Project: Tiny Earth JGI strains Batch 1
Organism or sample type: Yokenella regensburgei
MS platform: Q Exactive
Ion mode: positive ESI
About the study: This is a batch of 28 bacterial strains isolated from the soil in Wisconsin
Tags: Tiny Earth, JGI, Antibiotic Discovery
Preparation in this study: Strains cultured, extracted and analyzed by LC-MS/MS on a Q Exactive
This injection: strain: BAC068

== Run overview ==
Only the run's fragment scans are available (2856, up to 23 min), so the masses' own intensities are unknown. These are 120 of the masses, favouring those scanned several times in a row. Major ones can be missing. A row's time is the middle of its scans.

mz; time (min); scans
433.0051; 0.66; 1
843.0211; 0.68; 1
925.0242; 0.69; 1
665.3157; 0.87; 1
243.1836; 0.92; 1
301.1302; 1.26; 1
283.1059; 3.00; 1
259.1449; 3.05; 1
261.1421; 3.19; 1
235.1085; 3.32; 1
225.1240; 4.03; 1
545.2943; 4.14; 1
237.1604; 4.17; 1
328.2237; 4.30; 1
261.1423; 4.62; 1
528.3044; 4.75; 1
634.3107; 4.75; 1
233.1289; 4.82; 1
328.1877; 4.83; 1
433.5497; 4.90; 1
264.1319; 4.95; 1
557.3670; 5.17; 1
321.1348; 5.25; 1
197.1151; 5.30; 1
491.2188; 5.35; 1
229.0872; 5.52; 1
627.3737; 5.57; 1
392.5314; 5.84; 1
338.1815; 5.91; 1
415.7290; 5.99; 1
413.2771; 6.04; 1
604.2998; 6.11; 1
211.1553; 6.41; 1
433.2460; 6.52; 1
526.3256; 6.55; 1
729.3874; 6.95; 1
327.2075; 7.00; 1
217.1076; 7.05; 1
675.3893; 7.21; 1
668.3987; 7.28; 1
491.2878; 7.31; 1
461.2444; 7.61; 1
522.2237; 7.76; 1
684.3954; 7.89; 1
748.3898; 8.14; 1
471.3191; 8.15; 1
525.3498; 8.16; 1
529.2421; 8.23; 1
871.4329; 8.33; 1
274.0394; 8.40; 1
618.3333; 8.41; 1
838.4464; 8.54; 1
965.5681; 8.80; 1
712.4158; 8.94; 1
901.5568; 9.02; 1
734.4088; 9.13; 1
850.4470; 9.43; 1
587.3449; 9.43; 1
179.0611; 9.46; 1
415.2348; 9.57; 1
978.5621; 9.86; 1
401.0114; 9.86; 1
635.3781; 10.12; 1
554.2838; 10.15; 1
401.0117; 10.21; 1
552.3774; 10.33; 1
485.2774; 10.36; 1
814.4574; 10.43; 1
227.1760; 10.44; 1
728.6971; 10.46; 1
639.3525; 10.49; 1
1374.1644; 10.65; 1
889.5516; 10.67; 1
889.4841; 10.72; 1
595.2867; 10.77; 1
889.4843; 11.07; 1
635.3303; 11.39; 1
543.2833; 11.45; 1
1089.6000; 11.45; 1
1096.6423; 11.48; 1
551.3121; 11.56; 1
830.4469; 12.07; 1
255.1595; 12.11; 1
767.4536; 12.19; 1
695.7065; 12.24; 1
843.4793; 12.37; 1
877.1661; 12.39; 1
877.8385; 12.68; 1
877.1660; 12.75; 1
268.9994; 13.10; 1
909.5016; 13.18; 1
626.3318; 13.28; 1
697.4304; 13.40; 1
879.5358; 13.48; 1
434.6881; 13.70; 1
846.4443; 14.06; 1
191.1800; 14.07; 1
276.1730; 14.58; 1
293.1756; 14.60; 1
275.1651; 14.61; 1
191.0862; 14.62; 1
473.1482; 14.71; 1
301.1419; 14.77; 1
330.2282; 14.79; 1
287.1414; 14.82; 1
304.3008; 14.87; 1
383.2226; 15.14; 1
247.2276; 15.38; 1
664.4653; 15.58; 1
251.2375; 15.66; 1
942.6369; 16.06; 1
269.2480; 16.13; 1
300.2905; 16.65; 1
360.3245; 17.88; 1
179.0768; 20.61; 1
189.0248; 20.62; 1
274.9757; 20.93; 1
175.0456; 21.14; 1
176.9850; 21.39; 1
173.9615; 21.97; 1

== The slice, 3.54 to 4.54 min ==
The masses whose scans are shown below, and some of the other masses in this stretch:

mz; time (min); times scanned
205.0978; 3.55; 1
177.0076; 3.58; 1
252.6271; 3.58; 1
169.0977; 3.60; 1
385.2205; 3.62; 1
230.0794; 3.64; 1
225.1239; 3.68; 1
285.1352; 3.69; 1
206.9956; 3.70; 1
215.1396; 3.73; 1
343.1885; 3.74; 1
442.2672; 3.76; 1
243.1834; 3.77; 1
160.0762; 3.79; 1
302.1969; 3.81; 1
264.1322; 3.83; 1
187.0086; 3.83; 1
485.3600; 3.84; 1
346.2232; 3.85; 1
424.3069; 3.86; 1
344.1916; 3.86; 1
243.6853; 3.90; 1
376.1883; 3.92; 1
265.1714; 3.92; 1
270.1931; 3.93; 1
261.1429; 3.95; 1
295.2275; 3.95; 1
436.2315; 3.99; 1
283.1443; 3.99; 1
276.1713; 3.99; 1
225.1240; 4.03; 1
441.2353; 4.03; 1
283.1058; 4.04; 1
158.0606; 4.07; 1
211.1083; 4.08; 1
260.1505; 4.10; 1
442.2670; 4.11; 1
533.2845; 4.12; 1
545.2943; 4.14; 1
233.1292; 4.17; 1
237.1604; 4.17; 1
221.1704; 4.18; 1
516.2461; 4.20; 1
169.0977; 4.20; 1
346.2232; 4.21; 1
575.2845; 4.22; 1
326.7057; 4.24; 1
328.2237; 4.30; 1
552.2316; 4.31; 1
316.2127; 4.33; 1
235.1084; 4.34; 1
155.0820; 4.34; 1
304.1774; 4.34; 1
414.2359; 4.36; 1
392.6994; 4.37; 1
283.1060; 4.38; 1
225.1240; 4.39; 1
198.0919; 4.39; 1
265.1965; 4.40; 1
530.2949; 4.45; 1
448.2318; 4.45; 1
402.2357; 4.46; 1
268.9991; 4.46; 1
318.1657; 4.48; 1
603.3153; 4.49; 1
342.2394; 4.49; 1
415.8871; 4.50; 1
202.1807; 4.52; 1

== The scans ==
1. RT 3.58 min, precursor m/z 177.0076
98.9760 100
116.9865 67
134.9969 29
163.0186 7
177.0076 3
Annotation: Probably not a sample metabolite as such: calcium adduct ion, CaC4H9O5+.

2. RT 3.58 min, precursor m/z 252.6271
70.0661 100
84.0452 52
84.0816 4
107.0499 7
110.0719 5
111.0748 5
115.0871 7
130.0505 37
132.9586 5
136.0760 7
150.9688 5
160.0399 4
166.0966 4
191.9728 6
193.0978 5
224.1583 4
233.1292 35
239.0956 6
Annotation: Not annotated.

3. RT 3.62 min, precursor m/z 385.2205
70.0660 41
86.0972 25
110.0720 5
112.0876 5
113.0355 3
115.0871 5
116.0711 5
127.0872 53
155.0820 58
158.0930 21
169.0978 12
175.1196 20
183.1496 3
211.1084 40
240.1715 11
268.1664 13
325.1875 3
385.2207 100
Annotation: Tentative composition C16H29N6O5+.
Peaks:
385.2207 C16H29N6O5+ precursor
325.1875 C15H25N4O4+ (CH4N2O lost)
268.1664 C13H22N3O3+
240.1715 C12H22N3O2+
211.1084 C10H15N2O3+
183.1496 C10H19N2O+
175.1196 C6H15N4O2+
169.0978 C8H13N2O2+
158.0930 C6H12N3O2+
155.0820 C7H11N2O2+
127.0872 C6H11N2O+
116.0711 C5H10NO2+
115.0871 C5H11N2O+
113.0355 C4H5N2O2+
112.0876 C5H10N3+
110.0720 C5H8N3+
86.0972 C5H12N+
70.0660 C4H8N+

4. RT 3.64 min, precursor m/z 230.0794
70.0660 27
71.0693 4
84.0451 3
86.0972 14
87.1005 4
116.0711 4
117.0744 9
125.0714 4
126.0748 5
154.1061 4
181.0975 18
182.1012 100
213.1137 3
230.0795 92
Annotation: The ion is C11H13NNaO3+. This ion alone may not settle the call.

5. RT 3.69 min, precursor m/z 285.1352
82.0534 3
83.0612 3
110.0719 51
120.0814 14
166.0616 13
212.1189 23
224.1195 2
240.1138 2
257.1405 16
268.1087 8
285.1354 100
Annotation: Likely CYCLO(-HIS-PHE), O=C1NC(Cc2cnc[nH]2)C(=O)NC1Cc1ccccc1 or a close isomer (C15H16N4O2, [M+H]+). Class: Carboxylic acids and derivatives.
Peaks:
285.1354 C15H17N4O2+ precursor
268.1087 C15H14N3O2+ (NH3 lost)
257.1405 C14H17N4O+ (CO lost)
240.1138 C14H14N3O+ (CH3NO lost)
212.1189 C13H14N3+ (C2H3NO2 lost)
166.0616 C7H8N3O2+
120.0814 C8H10N+
110.0719 C5H8N3+
83.0612 C4H7N2+

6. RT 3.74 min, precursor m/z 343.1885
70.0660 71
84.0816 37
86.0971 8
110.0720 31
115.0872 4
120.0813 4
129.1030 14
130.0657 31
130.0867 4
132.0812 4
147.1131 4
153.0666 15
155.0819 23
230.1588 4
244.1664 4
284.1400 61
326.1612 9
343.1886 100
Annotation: Ion C17H23N6O2+, likely [M+H]+ of C17H22N6O2; structure open.
Structure candidates for C17H22N6O2 [M+H]+, most likely first:
NC(N)=NCCCC1NC(=O)C(Cc2c[nH]c3ccccc23)NC1=O: 0.40
none of these: 0.60
Peaks:
343.1886 C17H23N6O2+ precursor
284.1400 C16H18N3O2+ (CH5N3 lost)
155.0819 C7H11N2O2+
153.0666 C7H9N2O2+
147.1131 C6H15N2O2+
132.0812 C9H10N+
130.0867 C6H12NO2+
130.0657 C9H8N+
129.1030 C6H13N2O+
120.0813 C8H10N+
115.0872 C5H11N2O+
110.0720 C5H8N3+
86.0971 C5H12N+
84.0816 C5H10N+
70.0660 C4H8N+

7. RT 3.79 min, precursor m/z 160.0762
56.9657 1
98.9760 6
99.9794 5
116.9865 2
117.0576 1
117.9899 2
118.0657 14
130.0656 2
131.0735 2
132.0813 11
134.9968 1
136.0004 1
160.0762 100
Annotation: [M+H]+ of C10H9NO; best candidate, uncertain: Indole-3-acetaldehyde, O=CCc1c[nH]c2ccccc12. Class: Indoles and derivatives.
Structure candidates for C10H9NO [M+H]+, most likely first:
Indole-3-acetaldehyde, O=CCc1c[nH]c2ccccc12: 0.59
none of these: 0.41
Peaks:
160.0762 C10H10NO+ precursor
132.0813 C9H10N+ (CO lost)
131.0735 C9H9N+•
130.0656 C9H8N+ (CH2O lost)
118.0657 C8H8N+ (C2H2O lost)

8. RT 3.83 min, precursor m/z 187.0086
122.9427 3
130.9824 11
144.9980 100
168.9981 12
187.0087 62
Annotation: Likely inorganic or metal-containing ion. A better scan would help confirm this.

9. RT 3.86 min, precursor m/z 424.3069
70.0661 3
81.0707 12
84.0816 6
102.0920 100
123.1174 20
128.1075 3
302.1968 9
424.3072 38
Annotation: Ion C24H42NO5+, likely [M+H]+ of C24H41NO5; structure open.
Peaks:
424.3072 C24H42NO5+ precursor
302.1968 C15H28NO5+
123.1174 C9H15+
102.0920 C5H12NO+
84.0816 C5H10N+
81.0707 C6H9+

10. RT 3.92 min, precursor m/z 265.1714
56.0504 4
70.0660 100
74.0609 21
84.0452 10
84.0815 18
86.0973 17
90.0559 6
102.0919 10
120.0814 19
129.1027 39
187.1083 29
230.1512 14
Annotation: Small ions: 129.1027 C6H13N2O+, 120.0814 C8H10N+, 102.0919 C5H12NO+, 86.0973 C5H12N+, 84.0815 C5H10N+.

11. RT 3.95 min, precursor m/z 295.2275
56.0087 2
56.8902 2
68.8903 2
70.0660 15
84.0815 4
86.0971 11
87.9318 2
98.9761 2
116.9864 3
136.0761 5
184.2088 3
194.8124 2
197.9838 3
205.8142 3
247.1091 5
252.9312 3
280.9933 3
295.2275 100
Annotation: Small ions: 86.0971 C5H12N+, 84.0815 C5H10N+.

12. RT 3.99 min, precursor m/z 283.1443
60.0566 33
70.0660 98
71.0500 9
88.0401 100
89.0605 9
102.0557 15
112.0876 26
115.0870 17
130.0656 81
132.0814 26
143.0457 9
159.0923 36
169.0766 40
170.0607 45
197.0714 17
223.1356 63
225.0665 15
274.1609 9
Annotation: Small ions: 159.0923 C10H11N2+, 132.0814 C9H10N+, 130.0656 C9H8N+, 115.0870 C5H11N2O+, 112.0876 C5H10N3+, 102.0557 C4H8NO2+, 89.0605 C4H9O2+, 88.0401 C3H6NO2+.

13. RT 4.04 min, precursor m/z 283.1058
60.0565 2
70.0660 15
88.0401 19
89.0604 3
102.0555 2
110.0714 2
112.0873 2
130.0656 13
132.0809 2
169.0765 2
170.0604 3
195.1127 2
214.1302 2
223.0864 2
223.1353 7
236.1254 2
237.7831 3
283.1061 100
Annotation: Likely cyclo(tyrosyl-prolyl), O=C1NC(Cc2ccc(O)cc2)C(=O)N2CCCC12 or a close isomer (C14H16N2O3, [M+Na]+). Class: Carboxylic acids and derivatives. This ion alone may not settle the call.
Peaks:
283.1061 C14H16N2NaO3+ precursor
195.1127 C10H15N2O2+ (C4HNaO lost)
170.0604 C11H8NO+
169.0765 C11H9N2+
132.0809 C9H10N+
130.0656 C9H8N+
102.0555 C4H8NO2+
88.0401 C3H6NO2+
70.0660 C4H8N+

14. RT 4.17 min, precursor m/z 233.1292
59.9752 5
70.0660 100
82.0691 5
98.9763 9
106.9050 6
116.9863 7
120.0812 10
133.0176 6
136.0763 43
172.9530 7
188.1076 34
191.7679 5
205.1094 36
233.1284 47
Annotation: Tentative composition C13H17N2O2+.
Peaks:
233.1284 C13H17N2O2+ precursor
188.1076 C12H14NO+ (CH3NO lost)
136.0763 C8H10NO+ (C5H7NO lost)
120.0812 C8H10N+
70.0660 C4H8N+

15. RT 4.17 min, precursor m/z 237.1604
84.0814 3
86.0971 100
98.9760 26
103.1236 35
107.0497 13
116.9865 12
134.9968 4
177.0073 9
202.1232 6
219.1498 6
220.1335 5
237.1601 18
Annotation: [M+H]+ of C13H20N2O2; best candidate, uncertain: N-(5-aminopentyl)-2-(2-hydroxyphenyl)acetamide, NCCCCCNC(=O)Cc1ccccc1O. Class: Benzene and substituted derivatives.
Structure candidates for C13H20N2O2 [M+H]+, most likely first:
N-(5-aminopentyl)-2-(2-hydroxyphenyl)acetamide, NCCCCCNC(=O)Cc1ccccc1O: 0.64
none of these: 0.36
Peaks:
237.1601 C13H21N2O2+ precursor
220.1335 C13H18NO2+ (NH3 lost)
219.1498 C13H19N2O+ (H2O lost)
202.1232 C13H16NO+ (H2O + NH3 lost)
107.0497 C7H7O+
103.1236 C5H15N2+
86.0971 C5H12N+

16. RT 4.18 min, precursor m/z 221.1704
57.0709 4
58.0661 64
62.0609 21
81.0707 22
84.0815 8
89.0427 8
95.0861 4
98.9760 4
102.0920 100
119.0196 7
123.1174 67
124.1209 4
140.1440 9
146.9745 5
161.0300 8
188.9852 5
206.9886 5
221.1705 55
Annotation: Small ions: 102.0920 C5H12NO+.

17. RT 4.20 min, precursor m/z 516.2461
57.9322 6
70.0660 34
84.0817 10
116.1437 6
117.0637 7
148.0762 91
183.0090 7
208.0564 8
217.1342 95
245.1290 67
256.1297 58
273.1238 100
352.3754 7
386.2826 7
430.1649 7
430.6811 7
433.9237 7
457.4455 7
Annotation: Tentative composition C25H34N5O7+.
Peaks:
273.1238 C15H17N2O3+
256.1297 C11H18N3O4+
245.1290 C14H17N2O2+
217.1342 C13H17N2O+
208.0564 C5H10N3O6+
148.0762 C9H10NO+
116.1437 C7H18N+
84.0817 C5H10N+
70.0660 C4H8N+

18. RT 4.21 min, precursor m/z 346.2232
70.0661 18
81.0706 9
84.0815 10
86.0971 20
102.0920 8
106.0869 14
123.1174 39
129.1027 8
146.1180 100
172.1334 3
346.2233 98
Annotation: Ion C17H32NO6+, likely [M+H]+ of C17H31NO6; structure open.
Peaks:
346.2233 C17H32NO6+ precursor
146.1180 C7H16NO2+
123.1174 C9H15+
106.0869 C4H12NO2+
102.0920 C5H12NO+
86.0971 C5H12N+
84.0815 C5H10N+
81.0706 C6H9+
70.0661 C4H8N+

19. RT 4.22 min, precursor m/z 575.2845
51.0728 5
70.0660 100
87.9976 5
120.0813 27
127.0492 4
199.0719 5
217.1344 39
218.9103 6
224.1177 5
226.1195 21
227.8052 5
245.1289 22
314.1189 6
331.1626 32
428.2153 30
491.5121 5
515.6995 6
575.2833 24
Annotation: Likely NC(=O)CCC(NC(=O)C1CCCN1C(=O)C1CCCN1C(=O)C(N)Cc1ccccc1)C(=O)NC(CO)C(=O)O or a close isomer (C27H38N6O8, [M+H]+). Class: Polypeptides.
Peaks:
575.2833 C27H39N6O8+ precursor
428.2153 C18H30N5O7+
331.1626 C13H23N4O6+
314.1189 C21H16NO2+
245.1289 C14H17N2O2+
226.1195 C10H16N3O3+
217.1344 C13H17N2O+
199.0719 C8H11N2O4+
120.0813 C8H10N+
70.0660 C4H8N+

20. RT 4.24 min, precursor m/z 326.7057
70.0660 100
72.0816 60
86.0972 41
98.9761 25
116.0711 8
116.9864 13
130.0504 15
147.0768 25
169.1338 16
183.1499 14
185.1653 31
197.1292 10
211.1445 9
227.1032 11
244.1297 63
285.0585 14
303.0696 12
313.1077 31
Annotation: Small ions: 116.0711 C5H10NO2+, 86.0972 C5H12N+.

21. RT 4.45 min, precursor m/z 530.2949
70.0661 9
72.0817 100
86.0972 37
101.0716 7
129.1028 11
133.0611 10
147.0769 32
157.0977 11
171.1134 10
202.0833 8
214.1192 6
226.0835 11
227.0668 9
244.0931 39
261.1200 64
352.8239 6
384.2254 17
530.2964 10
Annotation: [M+H]+ of C22H39N7O8; a weak lead is CCC(C)C(N)C(=O)NCC(=O)NC(C(=O)NC(CC(N)=O)C(=O)NC(CCC(N)=O)C(=O)O)C(C)C or something close to it. Class: Polypeptides.
Structure candidates for C22H39N7O8 [M+H]+, most likely first:
CCC(C)C(N)C(=O)NCC(=O)NC(C(=O)NC(CC(N)=O)C(=O)NC(CCC(N)=O)C(=O)O)C(C)C: 0.31
none of these: 0.69
Peaks:
530.2964 C22H40N7O8+ precursor
384.2254 C17H30N5O5+
261.1200 C9H17N4O5+
244.0931 C9H14N3O5+
227.0668 C9H11N2O5+
214.1192 C9H16N3O3+
202.0833 C7H12N3O4+
171.1134 C8H15N2O2+
157.0977 C7H13N2O2+
147.0769 C5H11N2O3+
133.0611 C4H9N2O3+
129.1028 C6H13N2O+
101.0716 C4H9N2O+
86.0972 C5H12N+
72.0817 C4H10N+
70.0661 C4H8N+

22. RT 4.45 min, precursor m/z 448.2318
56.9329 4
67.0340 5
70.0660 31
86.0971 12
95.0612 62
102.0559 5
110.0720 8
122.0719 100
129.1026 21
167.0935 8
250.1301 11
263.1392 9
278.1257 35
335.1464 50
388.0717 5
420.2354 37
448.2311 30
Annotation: Small ions: 167.0935 C7H11N4O+, 129.1026 C6H13N2O+, 122.0719 C6H8N3+, 110.0720 C5H8N3+, 95.0612 C5H7N2+, 86.0971 C5H12N+.

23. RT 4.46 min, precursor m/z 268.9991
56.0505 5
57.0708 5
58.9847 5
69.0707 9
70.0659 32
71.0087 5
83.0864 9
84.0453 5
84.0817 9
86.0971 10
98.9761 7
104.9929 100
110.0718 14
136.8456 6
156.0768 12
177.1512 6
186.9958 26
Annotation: Probably not a sample metabolite as such: salt cluster ion, C6H9O6Na4+.

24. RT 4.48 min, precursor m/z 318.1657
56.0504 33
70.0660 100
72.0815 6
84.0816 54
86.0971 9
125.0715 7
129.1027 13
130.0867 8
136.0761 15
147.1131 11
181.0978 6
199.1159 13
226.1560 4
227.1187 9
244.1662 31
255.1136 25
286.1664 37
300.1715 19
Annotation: Losses from the precursor: C2H2O3 to 244.1662. Small ions: 147.1131 C6H15N2O2+, 136.0761 C8H10NO+, 130.0867 C6H12NO2+, 129.1027 C6H13N2O+, 125.0715 C6H9N2O+, 86.0971 C5H12N+, 84.0816 C5H10N+, 72.0815 C4H10N+.

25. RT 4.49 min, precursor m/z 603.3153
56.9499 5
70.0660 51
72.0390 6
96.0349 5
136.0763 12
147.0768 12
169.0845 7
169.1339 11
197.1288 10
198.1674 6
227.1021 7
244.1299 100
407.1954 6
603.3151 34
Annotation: [M+H]+ of C29H42N6O8; a weak lead is CC(C)C(N)C(=O)N1CCCC1C(=O)NC(Cc1ccc(O)cc1)C(=O)N1CCCC1C(=O)NC(CCC(N)=O)C(=O)O or something close to it. Class: Polypeptides.
Peaks:
603.3151 C29H43N6O8+ precursor
244.1299 C10H18N3O4+
197.1288 C10H17N2O2+
169.1339 C9H17N2O+
147.0768 C5H11N2O3+
136.0763 C8H10NO+
70.0660 C4H8N+

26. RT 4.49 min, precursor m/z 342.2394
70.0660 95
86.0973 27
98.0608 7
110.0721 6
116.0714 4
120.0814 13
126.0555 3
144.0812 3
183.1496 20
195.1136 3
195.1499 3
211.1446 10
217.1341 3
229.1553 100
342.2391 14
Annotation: Ion C17H32N3O4+, likely [M+H]+ of C17H31N3O4; structure open. Class: Carboxylic acids and derivatives.
Structure candidates for C17H31N3O4 [M+H]+, most likely first:
diprotin A, CCC(C)C(N)C(=O)N1CCCC1C(=O)NC(C(=O)O)C(C)CC: 0.13
Ile-Leu-Pro, CCC(C)C(N)C(=O)NC(CC(C)C)C(=O)N1CCCC1C(=O)O: 0.05
Ile-Ile-Pro, CCC(C)C(N)C(=O)NC(C(=O)N1CCCC1C(=O)O)C(C)CC: 0.04
none of these: 0.78
Peaks:
342.2391 C17H32N3O4+ precursor
229.1553 C11H21N2O3+
211.1446 C11H19N2O2+
183.1496 C10H19N2O+
120.0814 C8H10N+
110.0721 C5H8N3+
98.0608 C5H8NO+
86.0973 C5H12N+
70.0660 C4H8N+

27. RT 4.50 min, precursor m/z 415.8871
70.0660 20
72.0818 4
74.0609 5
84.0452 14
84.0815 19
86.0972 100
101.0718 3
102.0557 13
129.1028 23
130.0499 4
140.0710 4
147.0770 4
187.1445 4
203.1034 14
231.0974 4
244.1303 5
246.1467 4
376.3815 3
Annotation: Small ions: 129.1028 C6H13N2O+, 102.0557 C4H8NO2+, 86.0972 C5H12N+, 84.0815 C5H10N+, 84.0452 C4H6NO+.

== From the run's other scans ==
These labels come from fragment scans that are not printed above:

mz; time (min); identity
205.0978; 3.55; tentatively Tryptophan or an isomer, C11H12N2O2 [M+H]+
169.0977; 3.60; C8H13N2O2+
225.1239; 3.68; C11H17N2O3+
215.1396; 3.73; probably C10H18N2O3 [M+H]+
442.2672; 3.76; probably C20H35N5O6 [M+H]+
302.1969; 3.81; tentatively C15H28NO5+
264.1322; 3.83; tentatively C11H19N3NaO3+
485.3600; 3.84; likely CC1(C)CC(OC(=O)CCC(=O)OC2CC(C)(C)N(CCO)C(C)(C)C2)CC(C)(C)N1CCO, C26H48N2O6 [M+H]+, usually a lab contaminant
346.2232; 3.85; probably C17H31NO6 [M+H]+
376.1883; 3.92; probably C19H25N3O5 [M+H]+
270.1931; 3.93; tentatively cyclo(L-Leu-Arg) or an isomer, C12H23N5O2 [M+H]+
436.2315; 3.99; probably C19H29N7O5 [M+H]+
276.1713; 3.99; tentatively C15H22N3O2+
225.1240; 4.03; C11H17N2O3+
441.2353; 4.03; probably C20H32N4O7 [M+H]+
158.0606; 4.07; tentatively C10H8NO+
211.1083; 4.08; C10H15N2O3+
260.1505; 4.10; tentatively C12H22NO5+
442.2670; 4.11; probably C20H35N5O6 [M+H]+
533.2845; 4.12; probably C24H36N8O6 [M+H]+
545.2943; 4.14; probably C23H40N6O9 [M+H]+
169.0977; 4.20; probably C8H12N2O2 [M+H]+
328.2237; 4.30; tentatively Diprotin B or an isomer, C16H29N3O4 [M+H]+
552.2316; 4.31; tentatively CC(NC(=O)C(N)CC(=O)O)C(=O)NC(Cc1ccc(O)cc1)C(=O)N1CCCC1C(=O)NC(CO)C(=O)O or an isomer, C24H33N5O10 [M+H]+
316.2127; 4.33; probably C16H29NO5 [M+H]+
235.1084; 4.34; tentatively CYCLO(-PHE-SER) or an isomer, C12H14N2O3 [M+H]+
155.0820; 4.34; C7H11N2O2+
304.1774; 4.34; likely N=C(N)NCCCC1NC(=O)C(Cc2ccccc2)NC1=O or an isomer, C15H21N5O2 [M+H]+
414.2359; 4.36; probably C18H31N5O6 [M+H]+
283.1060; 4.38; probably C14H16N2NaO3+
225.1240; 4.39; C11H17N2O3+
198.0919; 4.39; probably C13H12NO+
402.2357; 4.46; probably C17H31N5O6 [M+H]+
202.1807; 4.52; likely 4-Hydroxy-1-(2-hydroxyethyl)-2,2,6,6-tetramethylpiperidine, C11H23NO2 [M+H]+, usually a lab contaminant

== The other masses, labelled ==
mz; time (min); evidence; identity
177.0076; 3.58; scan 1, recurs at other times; probably a calcium adduct ion (perhaps background, or a peak's tail)
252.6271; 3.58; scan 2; no label
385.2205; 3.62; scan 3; tentatively C16H29N6O5+
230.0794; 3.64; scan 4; probably C11H13NNaO3+
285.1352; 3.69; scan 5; likely CYCLO(-HIS-PHE) or an isomer, C15H16N4O2 [M+H]+
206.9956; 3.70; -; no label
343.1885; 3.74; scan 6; probably C17H22N6O2 [M+H]+
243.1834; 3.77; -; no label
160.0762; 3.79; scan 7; tentatively Indole-3-acetaldehyde, C10H9NO [M+H]+
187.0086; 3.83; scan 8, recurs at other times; probably an inorganic or metal-containing ion (perhaps background, or a peak's tail)
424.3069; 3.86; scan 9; probably C24H41NO5 [M+H]+
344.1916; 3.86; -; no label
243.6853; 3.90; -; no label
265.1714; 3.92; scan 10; no label
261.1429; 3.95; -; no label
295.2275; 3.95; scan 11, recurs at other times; no label (perhaps background, or a peak's tail)
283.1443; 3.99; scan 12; no label
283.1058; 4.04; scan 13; likely cyclo(tyrosyl-prolyl) or an isomer, C14H16N2O3 [M+Na]+
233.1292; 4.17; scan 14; tentatively C13H17N2O2+
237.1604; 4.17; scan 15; tentatively N-(5-aminopentyl)-2-(2-hydroxyphenyl)acetamide, C13H20N2O2 [M+H]+
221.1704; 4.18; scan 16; no label
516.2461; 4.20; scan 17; tentatively C25H34N5O7+
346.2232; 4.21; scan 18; probably C17H31NO6 [M+H]+
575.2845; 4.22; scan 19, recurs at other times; likely NC(=O)CCC(NC(=O)C1CCCN1C(=O)C1CCCN1C(=O)C(N)Cc1ccccc1)C(=O)NC(CO)C(=O)O or an isomer, C27H38N6O8 [M+H]+ (perhaps background, or a peak's tail)
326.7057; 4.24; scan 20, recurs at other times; no label (perhaps background, or a peak's tail)
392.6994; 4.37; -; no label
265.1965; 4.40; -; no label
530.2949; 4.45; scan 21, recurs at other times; tentatively CCC(C)C(N)C(=O)NCC(=O)NC(C(=O)NC(CC(N)=O)C(=O)NC(CCC(N)=O)C(=O)O)C(C)C or an isomer, C22H39N7O8 [M+H]+ (perhaps background, or a peak's tail)
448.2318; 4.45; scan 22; no label
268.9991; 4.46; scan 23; probably a salt cluster ion
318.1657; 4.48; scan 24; no label
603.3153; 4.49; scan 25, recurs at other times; tentatively CC(C)C(N)C(=O)N1CCCC1C(=O)NC(Cc1ccc(O)cc1)C(=O)N1CCCC1C(=O)NC(CCC(N)=O)C(=O)O or an isomer, C29H42N6O8 [M+H]+ (perhaps background, or a peak's tail)
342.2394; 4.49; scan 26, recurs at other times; probably C17H31N3O4 [M+H]+ (perhaps background, or a peak's tail)
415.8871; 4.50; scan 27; no label